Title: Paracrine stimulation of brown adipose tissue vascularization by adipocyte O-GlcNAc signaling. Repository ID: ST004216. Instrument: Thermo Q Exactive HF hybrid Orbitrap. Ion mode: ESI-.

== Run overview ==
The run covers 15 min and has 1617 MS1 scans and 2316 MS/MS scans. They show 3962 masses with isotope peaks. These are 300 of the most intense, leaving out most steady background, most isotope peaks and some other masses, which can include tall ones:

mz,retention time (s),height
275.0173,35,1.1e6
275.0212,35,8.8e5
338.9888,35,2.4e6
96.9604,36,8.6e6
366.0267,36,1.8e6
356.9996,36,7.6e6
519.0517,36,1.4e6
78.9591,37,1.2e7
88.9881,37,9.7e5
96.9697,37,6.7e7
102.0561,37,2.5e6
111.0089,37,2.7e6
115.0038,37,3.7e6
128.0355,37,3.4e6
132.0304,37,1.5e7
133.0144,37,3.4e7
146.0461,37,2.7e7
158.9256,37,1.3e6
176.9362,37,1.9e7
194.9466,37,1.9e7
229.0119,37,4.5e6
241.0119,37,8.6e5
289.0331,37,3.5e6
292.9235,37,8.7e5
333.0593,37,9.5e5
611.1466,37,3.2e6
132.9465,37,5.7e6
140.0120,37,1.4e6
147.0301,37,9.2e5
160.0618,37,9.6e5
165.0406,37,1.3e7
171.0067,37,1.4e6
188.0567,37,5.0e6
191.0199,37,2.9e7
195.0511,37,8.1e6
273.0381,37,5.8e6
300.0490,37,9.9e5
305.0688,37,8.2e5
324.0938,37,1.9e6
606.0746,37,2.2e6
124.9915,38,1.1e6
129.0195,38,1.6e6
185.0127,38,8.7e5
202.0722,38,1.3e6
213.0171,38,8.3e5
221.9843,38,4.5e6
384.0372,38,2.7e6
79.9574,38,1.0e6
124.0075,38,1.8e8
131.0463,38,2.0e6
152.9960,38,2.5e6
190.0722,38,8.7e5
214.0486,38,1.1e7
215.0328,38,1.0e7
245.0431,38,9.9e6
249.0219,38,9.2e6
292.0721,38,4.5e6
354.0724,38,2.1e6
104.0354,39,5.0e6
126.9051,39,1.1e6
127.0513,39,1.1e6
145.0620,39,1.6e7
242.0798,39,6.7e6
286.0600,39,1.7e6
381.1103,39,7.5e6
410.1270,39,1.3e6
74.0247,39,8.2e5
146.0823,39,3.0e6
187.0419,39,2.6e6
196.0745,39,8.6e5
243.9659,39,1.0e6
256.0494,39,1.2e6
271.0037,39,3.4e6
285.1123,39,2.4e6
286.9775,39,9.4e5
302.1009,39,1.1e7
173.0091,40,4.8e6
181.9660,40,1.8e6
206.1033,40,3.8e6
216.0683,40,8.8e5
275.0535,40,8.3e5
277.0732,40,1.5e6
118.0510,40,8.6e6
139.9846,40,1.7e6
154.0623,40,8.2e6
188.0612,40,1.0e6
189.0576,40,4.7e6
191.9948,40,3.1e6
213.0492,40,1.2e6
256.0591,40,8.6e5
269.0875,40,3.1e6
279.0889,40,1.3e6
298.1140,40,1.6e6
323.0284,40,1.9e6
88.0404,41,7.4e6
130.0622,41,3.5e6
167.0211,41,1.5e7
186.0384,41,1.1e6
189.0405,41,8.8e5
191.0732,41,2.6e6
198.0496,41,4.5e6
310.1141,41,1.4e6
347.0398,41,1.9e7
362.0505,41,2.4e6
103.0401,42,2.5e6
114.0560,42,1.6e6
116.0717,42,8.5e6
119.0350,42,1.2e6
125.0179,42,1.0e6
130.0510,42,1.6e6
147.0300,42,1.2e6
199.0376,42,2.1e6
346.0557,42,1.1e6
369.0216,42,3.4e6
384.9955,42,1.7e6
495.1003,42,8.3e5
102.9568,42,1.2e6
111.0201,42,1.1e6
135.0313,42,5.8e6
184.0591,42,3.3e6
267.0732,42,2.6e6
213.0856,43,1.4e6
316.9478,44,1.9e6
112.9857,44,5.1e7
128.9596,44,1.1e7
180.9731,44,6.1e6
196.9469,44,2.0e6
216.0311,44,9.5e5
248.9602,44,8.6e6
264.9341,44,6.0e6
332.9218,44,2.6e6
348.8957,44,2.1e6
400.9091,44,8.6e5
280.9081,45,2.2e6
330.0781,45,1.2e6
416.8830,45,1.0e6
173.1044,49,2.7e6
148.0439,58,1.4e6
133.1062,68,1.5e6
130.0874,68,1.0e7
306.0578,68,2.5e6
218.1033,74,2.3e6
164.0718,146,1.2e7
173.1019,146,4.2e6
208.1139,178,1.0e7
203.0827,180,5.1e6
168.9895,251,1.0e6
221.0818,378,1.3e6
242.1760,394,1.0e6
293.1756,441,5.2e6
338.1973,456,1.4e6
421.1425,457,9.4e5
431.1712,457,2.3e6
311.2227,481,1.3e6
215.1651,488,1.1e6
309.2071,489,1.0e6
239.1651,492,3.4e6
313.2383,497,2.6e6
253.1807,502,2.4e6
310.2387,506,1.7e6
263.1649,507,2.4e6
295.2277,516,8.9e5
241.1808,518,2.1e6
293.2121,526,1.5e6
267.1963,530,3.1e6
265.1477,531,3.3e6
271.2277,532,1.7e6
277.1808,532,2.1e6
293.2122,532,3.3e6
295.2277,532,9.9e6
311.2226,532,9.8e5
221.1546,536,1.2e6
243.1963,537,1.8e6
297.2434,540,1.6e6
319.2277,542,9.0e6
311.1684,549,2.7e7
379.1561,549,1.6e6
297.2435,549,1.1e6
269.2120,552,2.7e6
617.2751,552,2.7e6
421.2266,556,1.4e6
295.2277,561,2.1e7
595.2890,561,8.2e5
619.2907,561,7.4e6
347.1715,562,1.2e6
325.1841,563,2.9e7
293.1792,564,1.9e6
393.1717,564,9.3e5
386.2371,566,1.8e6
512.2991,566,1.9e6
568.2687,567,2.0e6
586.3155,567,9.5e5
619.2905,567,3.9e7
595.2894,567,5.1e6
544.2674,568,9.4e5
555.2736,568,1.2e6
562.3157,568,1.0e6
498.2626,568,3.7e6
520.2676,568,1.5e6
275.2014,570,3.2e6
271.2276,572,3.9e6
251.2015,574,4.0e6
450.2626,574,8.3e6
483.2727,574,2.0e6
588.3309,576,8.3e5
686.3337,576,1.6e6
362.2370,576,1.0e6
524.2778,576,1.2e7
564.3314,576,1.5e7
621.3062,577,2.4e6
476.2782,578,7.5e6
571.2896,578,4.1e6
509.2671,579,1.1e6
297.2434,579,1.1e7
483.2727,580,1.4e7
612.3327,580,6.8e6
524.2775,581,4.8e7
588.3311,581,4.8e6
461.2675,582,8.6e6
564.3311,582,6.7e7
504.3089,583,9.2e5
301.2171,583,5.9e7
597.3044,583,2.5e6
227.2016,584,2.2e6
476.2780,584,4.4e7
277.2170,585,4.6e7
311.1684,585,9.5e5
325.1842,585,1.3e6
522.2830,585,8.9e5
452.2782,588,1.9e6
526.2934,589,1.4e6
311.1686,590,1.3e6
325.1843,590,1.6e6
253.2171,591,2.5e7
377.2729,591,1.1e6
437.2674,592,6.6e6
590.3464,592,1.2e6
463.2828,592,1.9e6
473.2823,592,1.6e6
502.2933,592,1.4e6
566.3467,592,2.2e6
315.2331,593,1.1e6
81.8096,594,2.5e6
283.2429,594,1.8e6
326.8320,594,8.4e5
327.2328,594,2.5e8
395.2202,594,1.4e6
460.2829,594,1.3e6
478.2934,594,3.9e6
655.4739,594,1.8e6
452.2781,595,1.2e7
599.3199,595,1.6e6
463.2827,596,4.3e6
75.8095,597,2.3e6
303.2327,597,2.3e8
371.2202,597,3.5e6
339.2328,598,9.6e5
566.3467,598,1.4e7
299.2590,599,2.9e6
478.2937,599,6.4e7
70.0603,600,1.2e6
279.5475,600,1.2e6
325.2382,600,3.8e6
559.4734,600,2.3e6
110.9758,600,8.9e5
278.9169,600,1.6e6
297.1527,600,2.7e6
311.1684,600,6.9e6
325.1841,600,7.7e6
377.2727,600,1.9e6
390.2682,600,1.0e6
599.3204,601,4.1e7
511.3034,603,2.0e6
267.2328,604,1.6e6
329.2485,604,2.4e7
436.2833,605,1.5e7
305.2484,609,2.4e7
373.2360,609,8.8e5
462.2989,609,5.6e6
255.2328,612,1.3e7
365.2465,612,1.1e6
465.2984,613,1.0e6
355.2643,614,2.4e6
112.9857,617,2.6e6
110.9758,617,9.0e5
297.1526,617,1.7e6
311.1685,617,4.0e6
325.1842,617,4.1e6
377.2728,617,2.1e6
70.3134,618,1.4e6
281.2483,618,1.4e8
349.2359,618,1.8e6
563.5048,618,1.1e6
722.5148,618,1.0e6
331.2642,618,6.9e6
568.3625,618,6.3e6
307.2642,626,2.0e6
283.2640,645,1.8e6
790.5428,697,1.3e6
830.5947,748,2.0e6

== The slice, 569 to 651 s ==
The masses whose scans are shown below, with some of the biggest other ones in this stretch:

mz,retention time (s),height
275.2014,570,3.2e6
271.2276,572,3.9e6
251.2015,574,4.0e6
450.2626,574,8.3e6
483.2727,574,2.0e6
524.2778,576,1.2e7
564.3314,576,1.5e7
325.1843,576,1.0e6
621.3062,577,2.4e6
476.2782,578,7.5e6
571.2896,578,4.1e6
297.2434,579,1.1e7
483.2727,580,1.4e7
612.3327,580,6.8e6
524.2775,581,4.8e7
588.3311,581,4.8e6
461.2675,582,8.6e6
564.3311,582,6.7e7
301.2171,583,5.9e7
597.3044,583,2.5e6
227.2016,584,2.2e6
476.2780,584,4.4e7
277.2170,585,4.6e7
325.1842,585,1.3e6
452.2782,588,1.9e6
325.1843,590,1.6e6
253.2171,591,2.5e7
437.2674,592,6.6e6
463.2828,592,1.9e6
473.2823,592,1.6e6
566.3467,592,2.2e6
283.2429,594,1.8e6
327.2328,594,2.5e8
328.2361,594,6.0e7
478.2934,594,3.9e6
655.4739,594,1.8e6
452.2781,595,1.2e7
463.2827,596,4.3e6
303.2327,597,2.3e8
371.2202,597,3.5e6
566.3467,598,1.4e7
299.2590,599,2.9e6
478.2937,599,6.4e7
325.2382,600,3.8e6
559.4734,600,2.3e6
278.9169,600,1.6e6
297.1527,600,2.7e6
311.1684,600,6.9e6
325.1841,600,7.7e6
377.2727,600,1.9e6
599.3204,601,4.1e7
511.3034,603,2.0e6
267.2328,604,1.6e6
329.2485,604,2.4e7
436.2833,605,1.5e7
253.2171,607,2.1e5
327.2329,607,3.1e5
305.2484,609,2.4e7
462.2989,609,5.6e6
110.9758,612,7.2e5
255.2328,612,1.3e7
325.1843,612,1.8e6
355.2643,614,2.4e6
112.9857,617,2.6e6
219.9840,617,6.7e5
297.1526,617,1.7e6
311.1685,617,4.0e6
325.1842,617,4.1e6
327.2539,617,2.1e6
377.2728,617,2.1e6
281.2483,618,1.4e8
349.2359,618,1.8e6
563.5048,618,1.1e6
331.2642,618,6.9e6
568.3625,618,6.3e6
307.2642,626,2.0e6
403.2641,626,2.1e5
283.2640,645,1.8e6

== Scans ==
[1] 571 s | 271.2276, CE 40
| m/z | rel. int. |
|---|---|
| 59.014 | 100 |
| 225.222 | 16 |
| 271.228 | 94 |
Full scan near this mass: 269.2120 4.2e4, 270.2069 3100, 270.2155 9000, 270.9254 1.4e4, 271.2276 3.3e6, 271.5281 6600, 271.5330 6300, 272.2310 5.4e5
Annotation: The ion is C16H31O3-. Estimated probability 1.00.
Assigned peaks:
m/z 59.014 C2H3O2-
m/z 225.222 C15H29O- (CH2O2 lost)
m/z 271.228 C16H31O3- precursor

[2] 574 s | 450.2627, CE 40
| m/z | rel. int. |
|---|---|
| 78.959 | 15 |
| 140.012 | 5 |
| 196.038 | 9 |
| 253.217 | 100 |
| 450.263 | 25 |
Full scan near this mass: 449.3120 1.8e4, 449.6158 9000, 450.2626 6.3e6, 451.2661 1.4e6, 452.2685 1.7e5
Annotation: LPE 16:1, C21H42NO7P, [M-H]-; lysophosphatidylethanolamine by its class-specific fragments.
Assigned peaks:
m/z 78.959 O3P-
m/z 140.012 C2H7NO4P-
m/z 196.038 C5H11NO5P-
m/z 253.217 C16H29O2-
m/z 450.263 C21H41NO7P- precursor

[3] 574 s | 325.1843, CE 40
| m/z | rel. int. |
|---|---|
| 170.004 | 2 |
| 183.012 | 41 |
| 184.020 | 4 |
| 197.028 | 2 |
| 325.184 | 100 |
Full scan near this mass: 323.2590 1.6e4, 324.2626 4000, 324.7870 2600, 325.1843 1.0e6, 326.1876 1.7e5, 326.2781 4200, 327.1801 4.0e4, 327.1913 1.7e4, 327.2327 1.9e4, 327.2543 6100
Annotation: [M-H]- of C18H30O3S; a weak lead is 4-dodecan-6-ylbenzenesulfonic acid, CCCCCCC(CCCCC)c1ccc(S(=O)(=O)O)cc1 or something close to it. Estimated probability 0.52.
Assigned peaks:
m/z 183.012 C8H7O3S-
m/z 197.028 C9H9O3S-
m/z 325.184 C18H29O3S- precursor

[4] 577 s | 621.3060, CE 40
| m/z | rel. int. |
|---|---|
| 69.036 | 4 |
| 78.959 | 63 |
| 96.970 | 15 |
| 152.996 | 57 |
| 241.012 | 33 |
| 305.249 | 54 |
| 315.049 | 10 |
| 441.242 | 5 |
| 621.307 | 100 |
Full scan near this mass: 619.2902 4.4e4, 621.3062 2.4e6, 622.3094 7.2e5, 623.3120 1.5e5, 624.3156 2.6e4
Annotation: Level 3: LPI 20:3 | C29H51O12P | [M-H]-.
Assigned peaks:
m/z 69.036 C4H5O-
m/z 78.959 O3P-
m/z 96.970 H2O4P-
m/z 152.996 C3H6O5P-
m/z 241.012 C6H10O8P-
m/z 305.249 C20H33O2-
m/z 315.049 C9H16O10P-
m/z 441.242 C23H38O6P-
m/z 621.307 C29H50O12P- precursor

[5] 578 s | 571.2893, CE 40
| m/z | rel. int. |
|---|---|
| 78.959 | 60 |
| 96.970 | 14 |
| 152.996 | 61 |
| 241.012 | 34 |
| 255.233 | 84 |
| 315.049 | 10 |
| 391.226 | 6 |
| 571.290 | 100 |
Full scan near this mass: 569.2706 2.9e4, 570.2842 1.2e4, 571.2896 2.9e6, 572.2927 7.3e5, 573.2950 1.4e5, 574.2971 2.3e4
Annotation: lysophosphatidylinositol; LPI 16:0; C25H49O12P; [M-H]-.
Assigned peaks:
m/z 78.959 O3P-
m/z 96.970 H2O4P-
m/z 152.996 C3H6O5P-
m/z 241.012 C6H10O8P-
m/z 255.233 C16H31O2-
m/z 315.049 C9H16O10P-
m/z 391.226 C19H36O6P-
m/z 571.290 C25H48O12P- precursor

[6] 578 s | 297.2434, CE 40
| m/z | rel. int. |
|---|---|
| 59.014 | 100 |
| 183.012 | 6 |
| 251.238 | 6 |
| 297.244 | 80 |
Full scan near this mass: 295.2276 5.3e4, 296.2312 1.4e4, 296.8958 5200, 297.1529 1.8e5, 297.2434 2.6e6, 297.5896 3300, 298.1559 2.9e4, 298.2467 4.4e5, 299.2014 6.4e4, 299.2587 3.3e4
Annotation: The ion is C18H33O3-. Estimated probability 1.00.
Assigned peaks:
m/z 59.014 C2H3O2-
m/z 251.238 C17H31O- (CH2O2 lost)
m/z 297.244 C18H33O3- precursor

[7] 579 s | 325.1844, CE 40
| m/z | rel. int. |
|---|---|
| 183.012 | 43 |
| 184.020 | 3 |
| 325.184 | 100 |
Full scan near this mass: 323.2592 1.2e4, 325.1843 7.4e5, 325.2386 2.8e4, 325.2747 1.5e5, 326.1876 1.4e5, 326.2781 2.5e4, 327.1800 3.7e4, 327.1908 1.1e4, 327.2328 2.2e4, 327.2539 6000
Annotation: [M-H]- of C18H30O3S; a weak lead is 4-dodecan-6-ylbenzenesulfonic acid, CCCCCCC(CCCCC)c1ccc(S(=O)(=O)O)cc1 or something close to it. Estimated probability 0.52. Likely class: Benzene and substituted derivatives.
Assigned peaks:
m/z 183.012 C8H7O3S-
m/z 325.184 C18H29O3S- precursor

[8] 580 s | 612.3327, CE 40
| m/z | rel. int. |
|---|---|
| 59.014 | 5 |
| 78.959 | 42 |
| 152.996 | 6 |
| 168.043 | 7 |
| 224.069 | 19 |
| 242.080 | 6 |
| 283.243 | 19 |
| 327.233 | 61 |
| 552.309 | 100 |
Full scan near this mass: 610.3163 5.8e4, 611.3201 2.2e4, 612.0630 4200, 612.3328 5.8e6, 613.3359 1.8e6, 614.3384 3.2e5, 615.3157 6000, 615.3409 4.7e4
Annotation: Level 3: LPC 22:6 | C30H50NO7P | [M+HCOO]-.
Assigned peaks:
m/z 59.014 C2H3O2-
m/z 78.959 O3P-
m/z 152.996 C3H6O5P-
m/z 168.043 C4H11NO4P-
m/z 224.069 C7H15NO5P-
m/z 242.080 C7H17NO6P-
m/z 283.243 C21H31-
m/z 327.233 C22H31O2-
m/z 552.309 C29H47NO7P- (C2H4O2 lost)

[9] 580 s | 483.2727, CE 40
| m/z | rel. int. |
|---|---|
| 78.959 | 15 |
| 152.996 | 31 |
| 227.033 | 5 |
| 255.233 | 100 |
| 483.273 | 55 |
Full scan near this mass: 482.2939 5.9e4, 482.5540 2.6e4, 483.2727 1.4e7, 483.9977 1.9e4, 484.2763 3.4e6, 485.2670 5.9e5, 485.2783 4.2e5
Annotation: Lipid: LPG 16:0 (C22H45O9P, [M-H]-).
Assigned peaks:
m/z 78.959 O3P-
m/z 152.996 C3H6O5P-
m/z 227.033 C6H12O7P-
m/z 255.233 C16H31O2-
m/z 483.273 C22H44O9P- precursor

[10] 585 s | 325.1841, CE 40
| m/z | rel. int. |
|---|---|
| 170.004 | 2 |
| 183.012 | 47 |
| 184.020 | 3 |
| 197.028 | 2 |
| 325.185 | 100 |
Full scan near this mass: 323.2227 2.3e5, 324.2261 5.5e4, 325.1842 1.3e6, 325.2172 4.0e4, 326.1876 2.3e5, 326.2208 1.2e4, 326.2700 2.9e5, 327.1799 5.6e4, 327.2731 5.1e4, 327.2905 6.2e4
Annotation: [M-H]- of C18H30O3S; a weak lead is 4-dodecan-6-ylbenzenesulfonic acid, CCCCCCC(CCCCC)c1ccc(S(=O)(=O)O)cc1 or something close to it. Estimated probability 0.52.
Assigned peaks:
m/z 183.012 C8H7O3S-
m/z 197.028 C9H9O3S-
m/z 325.185 C18H29O3S- precursor

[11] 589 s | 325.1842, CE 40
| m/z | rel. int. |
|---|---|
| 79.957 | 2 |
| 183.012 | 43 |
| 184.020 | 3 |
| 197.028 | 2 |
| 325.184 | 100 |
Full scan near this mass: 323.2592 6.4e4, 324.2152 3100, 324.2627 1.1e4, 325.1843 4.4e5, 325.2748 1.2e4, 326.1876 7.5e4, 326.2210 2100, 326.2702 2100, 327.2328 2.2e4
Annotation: [M-H]- of C18H30O3S; a weak lead is 4-dodecan-6-ylbenzenesulfonic acid, CCCCCCC(CCCCC)c1ccc(S(=O)(=O)O)cc1 or something close to it. Estimated probability 0.52.
Assigned peaks:
m/z 183.012 C8H7O3S-
m/z 197.028 C9H9O3S-
m/z 325.184 C18H29O3S- precursor

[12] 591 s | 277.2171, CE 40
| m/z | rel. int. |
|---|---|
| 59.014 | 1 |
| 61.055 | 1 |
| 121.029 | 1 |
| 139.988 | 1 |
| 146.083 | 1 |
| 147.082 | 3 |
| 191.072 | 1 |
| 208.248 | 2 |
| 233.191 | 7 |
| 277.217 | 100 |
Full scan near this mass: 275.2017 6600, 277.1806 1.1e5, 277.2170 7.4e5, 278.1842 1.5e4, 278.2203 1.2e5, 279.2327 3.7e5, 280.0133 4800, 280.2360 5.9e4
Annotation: Ion C18H29O2-, likely [M-H]- of C18H30O2; structure open. Estimated probability 0.74.
Assigned peaks:
m/z 59.014 C2H3O2-
m/z 121.029 C7H5O2-
m/z 147.082 C10H11O-
m/z 233.191 C16H25O- (C2H4O lost)
m/z 277.217 C18H29O2- precursor

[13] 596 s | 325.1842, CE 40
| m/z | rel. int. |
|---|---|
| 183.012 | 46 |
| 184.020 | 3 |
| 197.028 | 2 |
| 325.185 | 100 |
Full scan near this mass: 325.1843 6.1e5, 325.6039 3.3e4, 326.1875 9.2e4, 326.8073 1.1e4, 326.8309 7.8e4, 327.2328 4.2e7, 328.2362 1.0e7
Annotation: [M-H]- of C18H30O3S; a weak lead is 4-dodecan-6-ylbenzenesulfonic acid, CCCCCCC(CCCCC)c1ccc(S(=O)(=O)O)cc1 or something close to it. Estimated probability 0.52.
Assigned peaks:
m/z 183.012 C8H7O3S-
m/z 197.028 C9H9O3S-
m/z 325.185 C18H29O3S- precursor

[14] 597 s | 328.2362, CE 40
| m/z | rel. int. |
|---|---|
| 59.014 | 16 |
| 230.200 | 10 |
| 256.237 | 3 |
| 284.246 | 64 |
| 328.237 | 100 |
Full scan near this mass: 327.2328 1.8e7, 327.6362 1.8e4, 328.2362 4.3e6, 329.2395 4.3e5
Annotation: The ion is C22H31O2-. The selected precursor is its M+1 isotope peak.

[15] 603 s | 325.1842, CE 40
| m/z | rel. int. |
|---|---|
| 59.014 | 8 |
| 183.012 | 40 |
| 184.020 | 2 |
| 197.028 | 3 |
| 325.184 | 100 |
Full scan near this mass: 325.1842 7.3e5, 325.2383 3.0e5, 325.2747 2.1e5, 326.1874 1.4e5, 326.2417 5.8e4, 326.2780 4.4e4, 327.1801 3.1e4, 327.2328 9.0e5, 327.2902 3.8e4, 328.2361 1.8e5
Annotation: [M-H]- of C18H30O3S; a weak lead is 4-dodecan-6-ylbenzenesulfonic acid, CCCCCCC(CCCCC)c1ccc(S(=O)(=O)O)cc1 or something close to it. Estimated probability 0.52.
Assigned peaks:
m/z 59.014 C2H3O2-
m/z 183.012 C8H7O3S-
m/z 197.028 C9H9O3S-
m/z 325.184 C18H29O3S- precursor

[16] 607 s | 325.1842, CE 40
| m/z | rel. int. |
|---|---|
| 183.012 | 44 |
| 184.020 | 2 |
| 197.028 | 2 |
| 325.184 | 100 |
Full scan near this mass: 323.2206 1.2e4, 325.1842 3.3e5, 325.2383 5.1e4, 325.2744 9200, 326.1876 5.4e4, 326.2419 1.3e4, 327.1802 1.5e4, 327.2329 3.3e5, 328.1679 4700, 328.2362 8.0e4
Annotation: [M-H]- of C18H30O3S; a weak lead is 4-dodecan-6-ylbenzenesulfonic acid, CCCCCCC(CCCCC)c1ccc(S(=O)(=O)O)cc1 or something close to it. Estimated probability 0.52. Likely class: Benzene and substituted derivatives.
Assigned peaks:
m/z 183.012 C8H7O3S-
m/z 197.028 C9H9O3S-
m/z 325.184 C18H29O3S- precursor

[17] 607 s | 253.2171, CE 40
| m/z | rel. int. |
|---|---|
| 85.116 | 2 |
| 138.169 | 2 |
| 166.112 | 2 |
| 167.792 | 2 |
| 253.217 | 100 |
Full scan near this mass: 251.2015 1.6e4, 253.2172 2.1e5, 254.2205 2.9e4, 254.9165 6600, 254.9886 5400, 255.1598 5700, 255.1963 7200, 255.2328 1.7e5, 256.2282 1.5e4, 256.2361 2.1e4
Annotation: Tentative composition C16H29O2-.

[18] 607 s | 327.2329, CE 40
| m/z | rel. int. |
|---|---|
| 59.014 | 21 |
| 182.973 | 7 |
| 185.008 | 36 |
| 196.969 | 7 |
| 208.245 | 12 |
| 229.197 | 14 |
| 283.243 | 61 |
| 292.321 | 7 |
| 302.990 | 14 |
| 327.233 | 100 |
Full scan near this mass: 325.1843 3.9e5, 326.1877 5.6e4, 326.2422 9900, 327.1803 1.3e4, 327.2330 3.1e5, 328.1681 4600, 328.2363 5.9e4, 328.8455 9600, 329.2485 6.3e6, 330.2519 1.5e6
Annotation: Ion C22H31O2-, likely [M-H]- of C22H32O2; structure open. Estimated probability 0.92. Likely class: Fatty Acyls.
Assigned peaks:
m/z 59.014 C2H3O2-
m/z 229.197 C17H25- (C5H6O2 lost)
m/z 283.243 C21H31- (CO2 lost)
m/z 327.233 C22H31O2- precursor

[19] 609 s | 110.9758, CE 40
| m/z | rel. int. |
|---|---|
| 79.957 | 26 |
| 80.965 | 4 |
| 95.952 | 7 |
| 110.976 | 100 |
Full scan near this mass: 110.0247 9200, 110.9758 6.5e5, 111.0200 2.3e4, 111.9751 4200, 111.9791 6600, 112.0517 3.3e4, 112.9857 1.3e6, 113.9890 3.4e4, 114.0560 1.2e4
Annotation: Tentatively Methyl bisulfate, COS(=O)(=O)O (CH4O4S, [M-H]-). Estimated probability 0.65. Likely class: Organic sulfuric acids and derivatives.
Structure candidates for CH4O4S [M-H]-, most likely first:
Methyl bisulfate, COS(=O)(=O)O, p=0.65
something else, p=0.35
Assigned peaks:
m/z 80.965 HO3S- (CH2O lost)
m/z 110.976 CH3O4S- precursor

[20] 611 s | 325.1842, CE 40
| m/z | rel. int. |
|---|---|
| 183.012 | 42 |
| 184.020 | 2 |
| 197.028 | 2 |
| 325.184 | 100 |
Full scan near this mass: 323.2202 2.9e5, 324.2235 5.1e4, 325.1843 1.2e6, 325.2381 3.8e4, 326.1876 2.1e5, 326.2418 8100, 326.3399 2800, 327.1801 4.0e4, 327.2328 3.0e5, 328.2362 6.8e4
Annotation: [M-H]- of C18H30O3S; a weak lead is 4-dodecan-6-ylbenzenesulfonic acid, CCCCCCC(CCCCC)c1ccc(S(=O)(=O)O)cc1 or something close to it. Estimated probability 0.52.
Assigned peaks:
m/z 183.012 C8H7O3S-
m/z 197.028 C9H9O3S-
m/z 325.184 C18H29O3S- precursor

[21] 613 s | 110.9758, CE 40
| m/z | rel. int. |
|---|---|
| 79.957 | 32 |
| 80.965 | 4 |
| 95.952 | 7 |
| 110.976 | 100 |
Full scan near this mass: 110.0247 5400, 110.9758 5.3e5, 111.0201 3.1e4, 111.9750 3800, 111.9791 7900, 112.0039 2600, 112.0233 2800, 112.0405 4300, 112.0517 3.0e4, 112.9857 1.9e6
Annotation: Tentatively Methyl bisulfate, COS(=O)(=O)O (CH4O4S, [M-H]-). Estimated probability 0.65.
Structure candidates for CH4O4S [M-H]-, most likely first:
Methyl bisulfate, COS(=O)(=O)O, p=0.65
something else, p=0.35
Assigned peaks:
m/z 80.965 HO3S- (CH2O lost)
m/z 110.976 CH3O4S- precursor

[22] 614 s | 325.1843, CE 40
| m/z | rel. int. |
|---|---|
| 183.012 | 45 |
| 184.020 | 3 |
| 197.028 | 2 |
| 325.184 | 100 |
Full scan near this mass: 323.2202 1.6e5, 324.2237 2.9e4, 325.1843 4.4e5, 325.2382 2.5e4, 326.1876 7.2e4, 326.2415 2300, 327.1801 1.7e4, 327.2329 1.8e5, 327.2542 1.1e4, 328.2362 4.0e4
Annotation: [M-H]- of C18H30O3S; a weak lead is 4-dodecan-6-ylbenzenesulfonic acid, CCCCCCC(CCCCC)c1ccc(S(=O)(=O)O)cc1 or something close to it. Estimated probability 0.52. Likely class: Benzene and substituted derivatives.
Assigned peaks:
m/z 183.012 C8H7O3S-
m/z 197.028 C9H9O3S-
m/z 325.184 C18H29O3S- precursor

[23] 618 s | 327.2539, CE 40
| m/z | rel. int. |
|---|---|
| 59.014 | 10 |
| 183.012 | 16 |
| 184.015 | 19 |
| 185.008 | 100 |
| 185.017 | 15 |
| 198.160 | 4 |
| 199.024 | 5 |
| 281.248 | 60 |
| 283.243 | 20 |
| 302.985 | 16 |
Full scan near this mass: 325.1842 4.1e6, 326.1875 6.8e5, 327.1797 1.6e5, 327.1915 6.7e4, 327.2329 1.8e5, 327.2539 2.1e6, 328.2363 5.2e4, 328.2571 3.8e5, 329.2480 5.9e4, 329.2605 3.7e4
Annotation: Tentative composition C19H35O4-.

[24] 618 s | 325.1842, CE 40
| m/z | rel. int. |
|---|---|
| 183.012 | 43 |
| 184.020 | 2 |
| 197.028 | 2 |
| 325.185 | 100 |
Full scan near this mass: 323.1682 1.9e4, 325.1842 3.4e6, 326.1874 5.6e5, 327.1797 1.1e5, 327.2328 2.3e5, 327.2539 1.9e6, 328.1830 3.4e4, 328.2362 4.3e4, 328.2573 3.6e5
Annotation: [M-H]- of C18H30O3S; a weak lead is 4-dodecan-6-ylbenzenesulfonic acid, CCCCCCC(CCCCC)c1ccc(S(=O)(=O)O)cc1 or something close to it. Estimated probability 0.52.
Assigned peaks:
m/z 183.012 C8H7O3S-
m/z 197.028 C9H9O3S-
m/z 325.185 C18H29O3S- precursor

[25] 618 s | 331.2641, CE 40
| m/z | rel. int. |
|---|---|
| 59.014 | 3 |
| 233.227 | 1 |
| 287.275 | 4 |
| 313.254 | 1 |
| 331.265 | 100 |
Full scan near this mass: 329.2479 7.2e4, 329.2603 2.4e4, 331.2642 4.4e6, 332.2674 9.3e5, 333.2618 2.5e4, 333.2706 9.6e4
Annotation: Ion C22H35O2-, likely [M-H]- of C22H36O2; structure open. Estimated probability 1.00. Likely class: Fatty Acyls.
Assigned peaks:
m/z 59.014 C2H3O2-
m/z 233.227 C17H29- (C5H6O2 lost)
m/z 287.275 C21H35- (CO2 lost)
m/z 313.254 C22H33O- (H2O lost)
m/z 331.265 C22H35O2- precursor

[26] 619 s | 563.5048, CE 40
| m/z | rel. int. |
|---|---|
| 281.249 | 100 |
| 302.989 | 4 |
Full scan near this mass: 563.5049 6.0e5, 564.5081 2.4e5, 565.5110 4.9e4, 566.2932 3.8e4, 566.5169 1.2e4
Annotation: Elutes with scan 23, and the two masses fit one molecule, C18H34O2, as [M+HCOO]- there and [2M-H]- here. The ion is then C36H67O4-.
Assigned peaks:
m/z 281.249 C18H33O2-

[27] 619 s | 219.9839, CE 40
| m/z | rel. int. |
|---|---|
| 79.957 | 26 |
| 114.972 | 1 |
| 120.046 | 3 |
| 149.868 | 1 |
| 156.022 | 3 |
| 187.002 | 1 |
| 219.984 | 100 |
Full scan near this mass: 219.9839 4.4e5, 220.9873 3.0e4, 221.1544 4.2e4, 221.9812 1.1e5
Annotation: Ranked ion formulas (unconfirmed): C7H7ClNO3S-, score 0.30.

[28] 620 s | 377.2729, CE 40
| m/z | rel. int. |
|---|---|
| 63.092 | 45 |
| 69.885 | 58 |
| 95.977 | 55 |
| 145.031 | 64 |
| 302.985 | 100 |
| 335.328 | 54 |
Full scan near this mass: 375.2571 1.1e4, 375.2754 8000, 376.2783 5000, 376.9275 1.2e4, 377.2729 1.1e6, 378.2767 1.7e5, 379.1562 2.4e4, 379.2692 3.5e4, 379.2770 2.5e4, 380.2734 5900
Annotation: Tentative composition C23H37O4-. This ion alone may not settle the call. Some main peaks are unassigned, so the spectrum may be mixed.

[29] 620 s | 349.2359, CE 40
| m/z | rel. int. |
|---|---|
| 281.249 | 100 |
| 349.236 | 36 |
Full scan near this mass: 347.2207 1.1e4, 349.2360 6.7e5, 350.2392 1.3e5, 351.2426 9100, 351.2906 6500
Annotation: Comes out with scan 23, and together they fit one molecule, C18H34O2, as [M+HCOO]- there and [M-H+HCOONa]- here. So this ion is probably C19H34NaO4-.
Assigned peaks:
m/z 281.249 C18H33O2- (CHNaO2 lost)
m/z 349.236 C19H34NaO4- precursor

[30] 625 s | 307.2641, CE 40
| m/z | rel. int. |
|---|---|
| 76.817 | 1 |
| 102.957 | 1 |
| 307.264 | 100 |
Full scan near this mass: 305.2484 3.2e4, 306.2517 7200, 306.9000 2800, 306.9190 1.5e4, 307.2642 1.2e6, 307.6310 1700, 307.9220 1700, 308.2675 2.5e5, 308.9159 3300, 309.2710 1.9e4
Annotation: The ion is C20H35O2-. This scan alone may not settle the call.

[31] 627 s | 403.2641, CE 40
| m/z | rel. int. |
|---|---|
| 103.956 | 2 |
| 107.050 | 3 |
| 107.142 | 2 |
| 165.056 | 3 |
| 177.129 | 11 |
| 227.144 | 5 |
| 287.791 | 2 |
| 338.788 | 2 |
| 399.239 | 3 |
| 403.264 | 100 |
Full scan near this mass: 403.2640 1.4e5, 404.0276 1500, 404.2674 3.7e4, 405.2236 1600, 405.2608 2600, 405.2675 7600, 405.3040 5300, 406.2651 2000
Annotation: Ion C28H35O2-, likely [M-H]- of C28H36O2; structure open. This scan alone may not settle the call. Estimated probability 0.92.
Assigned peaks:
m/z 107.050 C7H7O-
m/z 177.129 C12H17O-
m/z 227.144 C16H19O-
m/z 403.264 C28H35O2- precursor

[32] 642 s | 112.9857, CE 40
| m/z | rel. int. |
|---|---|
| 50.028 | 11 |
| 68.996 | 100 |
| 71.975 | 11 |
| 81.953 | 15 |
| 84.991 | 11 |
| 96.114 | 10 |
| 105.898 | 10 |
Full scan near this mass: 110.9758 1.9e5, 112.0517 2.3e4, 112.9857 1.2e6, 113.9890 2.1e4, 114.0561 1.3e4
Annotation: The ion is C2F3O2-. This scan alone may not settle the call. Estimated probability 0.97.
Assigned peaks:
m/z 68.996 CF3- (CO2 lost)
m/z 84.991 CF3O- (CO lost)

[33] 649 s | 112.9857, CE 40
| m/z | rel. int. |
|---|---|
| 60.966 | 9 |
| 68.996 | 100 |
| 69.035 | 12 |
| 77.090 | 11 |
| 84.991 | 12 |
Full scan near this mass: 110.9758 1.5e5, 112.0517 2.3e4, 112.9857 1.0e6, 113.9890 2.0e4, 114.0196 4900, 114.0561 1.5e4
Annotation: The ion is C2F3O2-. Estimated probability 0.97.
Assigned peaks:
m/z 68.996 CF3- (CO2 lost)
m/z 84.991 CF3O- (CO lost)

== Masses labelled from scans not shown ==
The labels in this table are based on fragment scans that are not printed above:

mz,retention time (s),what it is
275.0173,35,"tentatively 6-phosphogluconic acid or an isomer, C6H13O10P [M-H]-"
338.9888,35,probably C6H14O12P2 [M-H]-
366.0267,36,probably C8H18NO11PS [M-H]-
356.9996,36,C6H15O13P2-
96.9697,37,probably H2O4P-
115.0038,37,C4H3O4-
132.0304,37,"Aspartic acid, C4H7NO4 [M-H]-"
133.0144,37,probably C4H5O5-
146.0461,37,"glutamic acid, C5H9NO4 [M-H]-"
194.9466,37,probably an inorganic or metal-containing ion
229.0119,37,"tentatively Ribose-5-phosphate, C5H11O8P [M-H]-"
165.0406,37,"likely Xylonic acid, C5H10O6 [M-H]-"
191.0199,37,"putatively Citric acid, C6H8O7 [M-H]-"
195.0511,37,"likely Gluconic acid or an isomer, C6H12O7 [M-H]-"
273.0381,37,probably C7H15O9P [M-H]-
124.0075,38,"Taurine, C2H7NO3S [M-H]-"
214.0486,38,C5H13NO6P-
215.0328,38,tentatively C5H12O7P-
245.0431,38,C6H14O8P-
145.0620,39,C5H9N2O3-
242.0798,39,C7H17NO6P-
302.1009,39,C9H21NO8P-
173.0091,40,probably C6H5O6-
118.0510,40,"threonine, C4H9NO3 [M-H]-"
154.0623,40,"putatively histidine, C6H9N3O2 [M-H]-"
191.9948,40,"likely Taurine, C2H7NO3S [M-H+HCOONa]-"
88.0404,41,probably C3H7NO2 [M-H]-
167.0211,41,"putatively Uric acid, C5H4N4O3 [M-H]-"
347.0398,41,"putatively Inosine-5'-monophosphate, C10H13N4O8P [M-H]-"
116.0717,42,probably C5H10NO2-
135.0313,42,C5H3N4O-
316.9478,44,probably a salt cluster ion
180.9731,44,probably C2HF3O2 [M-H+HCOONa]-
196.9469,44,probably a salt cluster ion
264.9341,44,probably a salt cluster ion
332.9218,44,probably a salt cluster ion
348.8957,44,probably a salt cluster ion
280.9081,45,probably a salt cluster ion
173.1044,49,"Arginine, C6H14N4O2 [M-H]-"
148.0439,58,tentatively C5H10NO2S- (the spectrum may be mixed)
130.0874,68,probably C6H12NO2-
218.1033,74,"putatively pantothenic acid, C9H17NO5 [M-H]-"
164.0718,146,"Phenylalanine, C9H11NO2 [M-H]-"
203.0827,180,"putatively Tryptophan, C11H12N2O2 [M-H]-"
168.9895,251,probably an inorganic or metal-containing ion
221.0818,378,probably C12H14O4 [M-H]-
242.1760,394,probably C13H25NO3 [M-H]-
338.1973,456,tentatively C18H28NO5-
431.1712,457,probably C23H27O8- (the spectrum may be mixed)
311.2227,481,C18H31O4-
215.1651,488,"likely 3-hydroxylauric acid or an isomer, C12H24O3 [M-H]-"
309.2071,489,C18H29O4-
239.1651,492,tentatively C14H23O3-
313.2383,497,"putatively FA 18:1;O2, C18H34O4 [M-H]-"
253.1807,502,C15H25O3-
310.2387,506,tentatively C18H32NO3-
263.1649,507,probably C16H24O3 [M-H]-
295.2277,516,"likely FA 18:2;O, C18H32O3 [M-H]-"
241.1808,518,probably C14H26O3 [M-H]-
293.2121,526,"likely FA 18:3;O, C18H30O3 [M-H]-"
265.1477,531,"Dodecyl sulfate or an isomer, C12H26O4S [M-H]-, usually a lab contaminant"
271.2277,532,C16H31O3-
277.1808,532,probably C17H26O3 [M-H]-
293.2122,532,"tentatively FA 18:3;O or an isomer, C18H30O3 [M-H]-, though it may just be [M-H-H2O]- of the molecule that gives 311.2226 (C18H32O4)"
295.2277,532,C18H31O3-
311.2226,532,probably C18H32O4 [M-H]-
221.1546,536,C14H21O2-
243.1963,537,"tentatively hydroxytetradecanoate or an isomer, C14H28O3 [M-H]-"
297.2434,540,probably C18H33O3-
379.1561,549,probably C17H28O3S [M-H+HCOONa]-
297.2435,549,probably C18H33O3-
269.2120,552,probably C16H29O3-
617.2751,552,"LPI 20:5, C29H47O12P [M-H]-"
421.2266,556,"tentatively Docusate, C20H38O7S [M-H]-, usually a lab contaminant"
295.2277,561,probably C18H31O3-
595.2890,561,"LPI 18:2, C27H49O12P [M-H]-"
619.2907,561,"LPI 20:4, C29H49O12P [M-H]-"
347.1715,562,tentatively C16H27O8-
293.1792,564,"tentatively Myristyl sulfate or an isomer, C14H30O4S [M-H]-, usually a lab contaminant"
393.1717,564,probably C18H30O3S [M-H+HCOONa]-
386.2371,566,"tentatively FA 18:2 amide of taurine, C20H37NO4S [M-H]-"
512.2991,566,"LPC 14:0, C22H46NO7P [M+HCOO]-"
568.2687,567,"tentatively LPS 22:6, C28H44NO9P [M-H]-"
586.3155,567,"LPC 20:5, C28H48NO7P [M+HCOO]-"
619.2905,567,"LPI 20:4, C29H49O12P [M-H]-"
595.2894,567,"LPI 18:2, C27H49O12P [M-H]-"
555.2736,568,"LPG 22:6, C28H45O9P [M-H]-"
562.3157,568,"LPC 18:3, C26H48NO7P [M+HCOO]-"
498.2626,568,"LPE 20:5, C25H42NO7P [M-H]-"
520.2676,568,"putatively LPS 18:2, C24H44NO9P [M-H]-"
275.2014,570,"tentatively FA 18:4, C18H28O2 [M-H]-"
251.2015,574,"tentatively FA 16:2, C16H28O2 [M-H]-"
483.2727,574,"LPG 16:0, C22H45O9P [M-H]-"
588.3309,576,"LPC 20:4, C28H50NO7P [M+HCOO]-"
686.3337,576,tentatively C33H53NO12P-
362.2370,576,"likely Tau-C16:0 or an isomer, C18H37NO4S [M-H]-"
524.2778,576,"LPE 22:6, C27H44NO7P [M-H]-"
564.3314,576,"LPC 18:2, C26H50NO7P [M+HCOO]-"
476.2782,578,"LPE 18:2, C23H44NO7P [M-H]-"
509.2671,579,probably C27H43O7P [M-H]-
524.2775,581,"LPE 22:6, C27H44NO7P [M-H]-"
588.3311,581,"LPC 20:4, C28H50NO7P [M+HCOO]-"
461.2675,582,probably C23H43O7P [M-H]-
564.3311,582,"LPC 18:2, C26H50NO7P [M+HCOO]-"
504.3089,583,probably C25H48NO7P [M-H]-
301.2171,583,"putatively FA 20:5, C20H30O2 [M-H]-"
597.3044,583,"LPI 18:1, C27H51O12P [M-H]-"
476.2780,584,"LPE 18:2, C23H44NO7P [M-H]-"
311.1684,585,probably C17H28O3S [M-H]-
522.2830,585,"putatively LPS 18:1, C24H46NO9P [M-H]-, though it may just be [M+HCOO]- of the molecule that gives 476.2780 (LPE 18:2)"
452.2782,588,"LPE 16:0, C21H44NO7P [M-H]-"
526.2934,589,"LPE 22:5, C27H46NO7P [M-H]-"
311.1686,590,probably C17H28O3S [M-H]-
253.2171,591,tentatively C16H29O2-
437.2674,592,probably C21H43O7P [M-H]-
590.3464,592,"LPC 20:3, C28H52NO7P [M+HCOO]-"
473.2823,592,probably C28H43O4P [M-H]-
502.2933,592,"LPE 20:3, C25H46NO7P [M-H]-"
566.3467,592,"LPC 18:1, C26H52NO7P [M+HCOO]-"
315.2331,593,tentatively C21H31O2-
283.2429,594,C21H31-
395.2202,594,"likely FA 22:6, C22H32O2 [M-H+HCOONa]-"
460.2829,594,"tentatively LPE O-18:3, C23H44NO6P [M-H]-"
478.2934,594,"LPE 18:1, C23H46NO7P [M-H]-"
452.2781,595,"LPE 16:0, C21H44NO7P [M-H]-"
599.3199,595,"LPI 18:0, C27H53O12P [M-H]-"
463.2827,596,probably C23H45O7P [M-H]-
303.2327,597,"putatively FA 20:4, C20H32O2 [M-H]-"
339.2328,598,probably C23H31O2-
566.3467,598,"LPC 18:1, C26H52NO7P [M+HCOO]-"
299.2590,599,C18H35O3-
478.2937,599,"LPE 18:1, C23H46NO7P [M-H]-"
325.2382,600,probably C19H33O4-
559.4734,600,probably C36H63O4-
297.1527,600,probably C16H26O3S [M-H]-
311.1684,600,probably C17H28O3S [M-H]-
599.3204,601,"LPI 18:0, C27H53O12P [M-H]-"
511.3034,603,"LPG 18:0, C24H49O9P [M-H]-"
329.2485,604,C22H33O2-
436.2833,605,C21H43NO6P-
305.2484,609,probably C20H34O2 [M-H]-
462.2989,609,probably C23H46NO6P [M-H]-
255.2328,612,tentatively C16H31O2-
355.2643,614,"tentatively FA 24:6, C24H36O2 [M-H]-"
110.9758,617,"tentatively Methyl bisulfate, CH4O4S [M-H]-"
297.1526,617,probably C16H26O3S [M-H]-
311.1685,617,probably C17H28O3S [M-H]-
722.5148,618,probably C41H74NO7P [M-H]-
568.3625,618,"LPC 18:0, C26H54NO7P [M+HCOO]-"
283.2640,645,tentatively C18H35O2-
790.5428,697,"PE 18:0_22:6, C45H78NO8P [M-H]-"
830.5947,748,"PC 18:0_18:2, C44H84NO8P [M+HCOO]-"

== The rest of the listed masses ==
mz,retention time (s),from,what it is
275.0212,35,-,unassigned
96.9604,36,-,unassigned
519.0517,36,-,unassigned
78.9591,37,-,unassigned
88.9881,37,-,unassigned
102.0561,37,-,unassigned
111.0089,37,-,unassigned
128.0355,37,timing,probably [M-H-H2O]- of the molecule that gives 146.0461 (glutamic acid)
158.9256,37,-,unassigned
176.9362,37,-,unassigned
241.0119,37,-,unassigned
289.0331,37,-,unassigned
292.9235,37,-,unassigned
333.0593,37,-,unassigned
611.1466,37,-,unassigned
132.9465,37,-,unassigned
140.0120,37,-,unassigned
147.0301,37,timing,probably [M-H-H2O]- of the molecule that gives 165.0406 (likely Xylonic acid)
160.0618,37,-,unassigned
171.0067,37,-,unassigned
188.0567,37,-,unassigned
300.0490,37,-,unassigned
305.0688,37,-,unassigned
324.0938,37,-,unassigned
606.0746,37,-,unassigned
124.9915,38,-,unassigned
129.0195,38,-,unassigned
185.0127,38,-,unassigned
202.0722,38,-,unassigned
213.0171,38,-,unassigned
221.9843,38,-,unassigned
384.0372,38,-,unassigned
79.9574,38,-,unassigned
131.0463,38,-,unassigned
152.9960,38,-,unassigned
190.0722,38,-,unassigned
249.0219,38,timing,probably [2M-H]- of the molecule that gives 124.0075 (Taurine)
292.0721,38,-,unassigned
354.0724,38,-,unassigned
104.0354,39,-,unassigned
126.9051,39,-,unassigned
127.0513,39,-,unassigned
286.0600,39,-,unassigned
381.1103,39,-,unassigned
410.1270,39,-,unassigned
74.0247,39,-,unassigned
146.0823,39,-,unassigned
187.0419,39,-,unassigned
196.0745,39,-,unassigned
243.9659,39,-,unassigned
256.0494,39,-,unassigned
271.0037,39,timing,probably [2M+Na-2H]- of the molecule that gives 124.0075 (Taurine)
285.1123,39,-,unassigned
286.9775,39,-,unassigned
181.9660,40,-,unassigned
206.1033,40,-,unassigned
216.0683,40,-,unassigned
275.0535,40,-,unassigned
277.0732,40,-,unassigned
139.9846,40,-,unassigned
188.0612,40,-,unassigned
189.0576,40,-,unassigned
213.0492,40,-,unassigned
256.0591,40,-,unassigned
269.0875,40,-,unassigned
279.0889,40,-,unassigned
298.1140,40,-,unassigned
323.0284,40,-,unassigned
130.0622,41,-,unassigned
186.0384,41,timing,probably [M-H+HCOONa]- of the molecule that gives 118.0510 (threonine)
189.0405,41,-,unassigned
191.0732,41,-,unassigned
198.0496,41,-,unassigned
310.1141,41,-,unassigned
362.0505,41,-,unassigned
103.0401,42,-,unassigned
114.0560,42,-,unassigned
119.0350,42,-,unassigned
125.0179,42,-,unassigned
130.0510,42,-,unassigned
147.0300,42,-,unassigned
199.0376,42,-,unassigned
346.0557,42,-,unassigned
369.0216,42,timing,probably [M+Na-2H]- of the molecule that gives 347.0398 (putatively Inosine-5'-monophosphate)
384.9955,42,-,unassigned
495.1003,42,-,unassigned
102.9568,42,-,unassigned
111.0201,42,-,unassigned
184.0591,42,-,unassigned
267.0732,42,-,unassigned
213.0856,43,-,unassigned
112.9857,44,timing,probably [M-H]- of the molecule that gives 180.9731 (C2HF3O2)
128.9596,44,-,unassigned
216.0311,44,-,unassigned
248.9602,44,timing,probably [2M+Na-2H]- of the molecule that gives 180.9731 (C2HF3O2)
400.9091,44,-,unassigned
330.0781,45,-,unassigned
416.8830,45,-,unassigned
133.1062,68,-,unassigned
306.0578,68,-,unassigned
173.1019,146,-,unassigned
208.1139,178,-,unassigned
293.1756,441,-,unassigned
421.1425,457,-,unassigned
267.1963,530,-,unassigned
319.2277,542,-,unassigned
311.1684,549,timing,probably [M-H]- of the molecule that gives 379.1561 (C17H28O3S)
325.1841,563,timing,probably [M-H]- of the molecule that gives 393.1717 (C18H30O3S)
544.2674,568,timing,probably [M+HCOO]- of the molecule that gives 498.2626 (LPE 20:5)
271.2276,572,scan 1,C16H31O3-
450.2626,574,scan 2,"LPE 16:1, C21H42NO7P [M-H]-"
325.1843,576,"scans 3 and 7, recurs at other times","tentatively 4-dodecan-6-ylbenzenesulfonic acid or an isomer, C18H30O3S [M-H]-, usually a lab contaminant (perhaps background, or a peak's tail)"
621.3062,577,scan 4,"LPI 20:3, C29H51O12P [M-H]-"
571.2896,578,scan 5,"LPI 16:0, C25H49O12P [M-H]-"
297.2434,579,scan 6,C18H33O3-
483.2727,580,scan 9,"LPG 16:0, C22H45O9P [M-H]-"
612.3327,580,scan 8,"LPC 22:6, C30H50NO7P [M+HCOO]-"
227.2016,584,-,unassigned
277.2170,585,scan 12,probably C18H30O2 [M-H]-
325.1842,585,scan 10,"tentatively 4-dodecan-6-ylbenzenesulfonic acid or an isomer, C18H30O3S [M-H]-, usually a lab contaminant"
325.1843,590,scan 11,"tentatively 4-dodecan-6-ylbenzenesulfonic acid or an isomer, C18H30O3S [M-H]-, usually a lab contaminant"
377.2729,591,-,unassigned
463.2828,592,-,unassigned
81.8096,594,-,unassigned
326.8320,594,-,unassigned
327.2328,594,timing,probably [M-H]- of the molecule that gives 395.2202 (likely FA 22:6)
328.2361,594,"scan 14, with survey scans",probably an isotope peak of 327.2328
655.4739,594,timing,probably [2M-H]- of the molecule that gives 395.2202 (likely FA 22:6)
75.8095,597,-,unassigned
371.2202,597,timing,probably [M-H+HCOONa]- of the molecule that gives 303.2327 (putatively FA 20:4)
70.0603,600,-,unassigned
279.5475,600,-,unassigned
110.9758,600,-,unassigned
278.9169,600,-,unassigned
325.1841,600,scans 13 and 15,"tentatively 4-dodecan-6-ylbenzenesulfonic acid or an isomer, C18H30O3S [M-H]-, usually a lab contaminant"
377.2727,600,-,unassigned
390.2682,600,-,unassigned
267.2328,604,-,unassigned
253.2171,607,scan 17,tentatively C16H29O2-
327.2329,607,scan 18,probably C22H32O2 [M-H]-
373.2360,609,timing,probably [M-H+HCOONa]- of the molecule that gives 305.2484 (C20H34O2)
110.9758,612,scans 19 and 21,"tentatively Methyl bisulfate, CH4O4S [M-H]-"
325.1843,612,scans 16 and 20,"tentatively 4-dodecan-6-ylbenzenesulfonic acid or an isomer, C18H30O3S [M-H]-, usually a lab contaminant"
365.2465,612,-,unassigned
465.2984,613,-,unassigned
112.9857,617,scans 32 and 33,probably C2F3O2-
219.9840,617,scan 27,unassigned
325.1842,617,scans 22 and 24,"tentatively 4-dodecan-6-ylbenzenesulfonic acid or an isomer, C18H30O3S [M-H]-, usually a lab contaminant"
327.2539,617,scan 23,"tentatively C19H35O4-, which with 349.2359 and 563.5048 fits [M+HCOO]- of C18H34O2"
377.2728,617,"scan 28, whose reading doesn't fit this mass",unassigned
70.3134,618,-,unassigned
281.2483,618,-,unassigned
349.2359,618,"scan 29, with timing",probably [M-H+HCOONa]- of the molecule that gives 327.2539 (tentatively C18H34O2)
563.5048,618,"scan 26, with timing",probably [2M-H]- of the molecule that gives 327.2539 (tentatively C18H34O2)
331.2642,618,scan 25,probably C22H36O2 [M-H]-
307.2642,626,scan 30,probably C20H35O2-
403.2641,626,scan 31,probably C28H36O2 [M-H]-

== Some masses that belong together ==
- At 37 s, 2 masses probably come from one molecule, glutamic acid (C5H9NO4): 146.0461 [M-H]- and 128.0355 [M-H-H2O]-.
- At 37 s, 2 masses probably come from one molecule, likely Xylonic acid (C5H10O6): 165.0406 [M-H]- and 147.0301 [M-H-H2O]-.
- At 38 s, 3 masses probably come from one molecule, Taurine (C2H7NO3S): 124.0075 [M-H]-, 249.0219 [2M-H]- and 271.0037 [2M+Na-2H]-.
- At 40 s, 2 masses probably come from one molecule, threonine (C4H9NO3): 118.0510 [M-H]- and 186.0384 [M-H+HCOONa]-.
- At 41 s, 2 masses probably come from one molecule, putatively Inosine-5'-monophosphate (C10H13N4O8P): 347.0398 [M-H]- and 369.0216 [M+Na-2H]-.
- At 44 s, 3 masses probably come from one molecule, C2HF3O2: 180.9731 [M-H+HCOONa]-, 112.9857 [M-H]- and 248.9602 [2M+Na-2H]-.
- At 549 s, 2 masses probably come from one molecule, C17H28O3S: 379.1561 [M-H+HCOONa]- and 311.1684 [M-H]-.
- At 564 s, 2 masses probably come from one molecule, C18H30O3S: 393.1717 [M-H+HCOONa]- and 325.1841 [M-H]-.
- At 568 s, 2 masses probably come from one molecule, LPE 20:5 (C25H42NO7P): 498.2626 [M-H]- and 544.2674 [M+HCOO]-.
- At 594 s, 3 masses probably come from one molecule, likely FA 22:6 (C22H32O2): 395.2202 [M-H+HCOONa]-, 327.2328 [M-H]- and 655.4739 [2M-H]-.
- At 597 s, 2 masses probably come from one molecule, putatively FA 20:4 (C20H32O2): 303.2327 [M-H]- and 371.2202 [M-H+HCOONa]-.
- At 609 s, 2 masses probably come from one molecule, C20H34O2: 305.2484 [M-H]- and 373.2360 [M-H+HCOONa]-.
- At 617 s, 3 masses probably come from one molecule, C18H34O2: 327.2539 [M+HCOO]-, 349.2359 [M-H+HCOONa]- and 563.5048 [2M-H]-.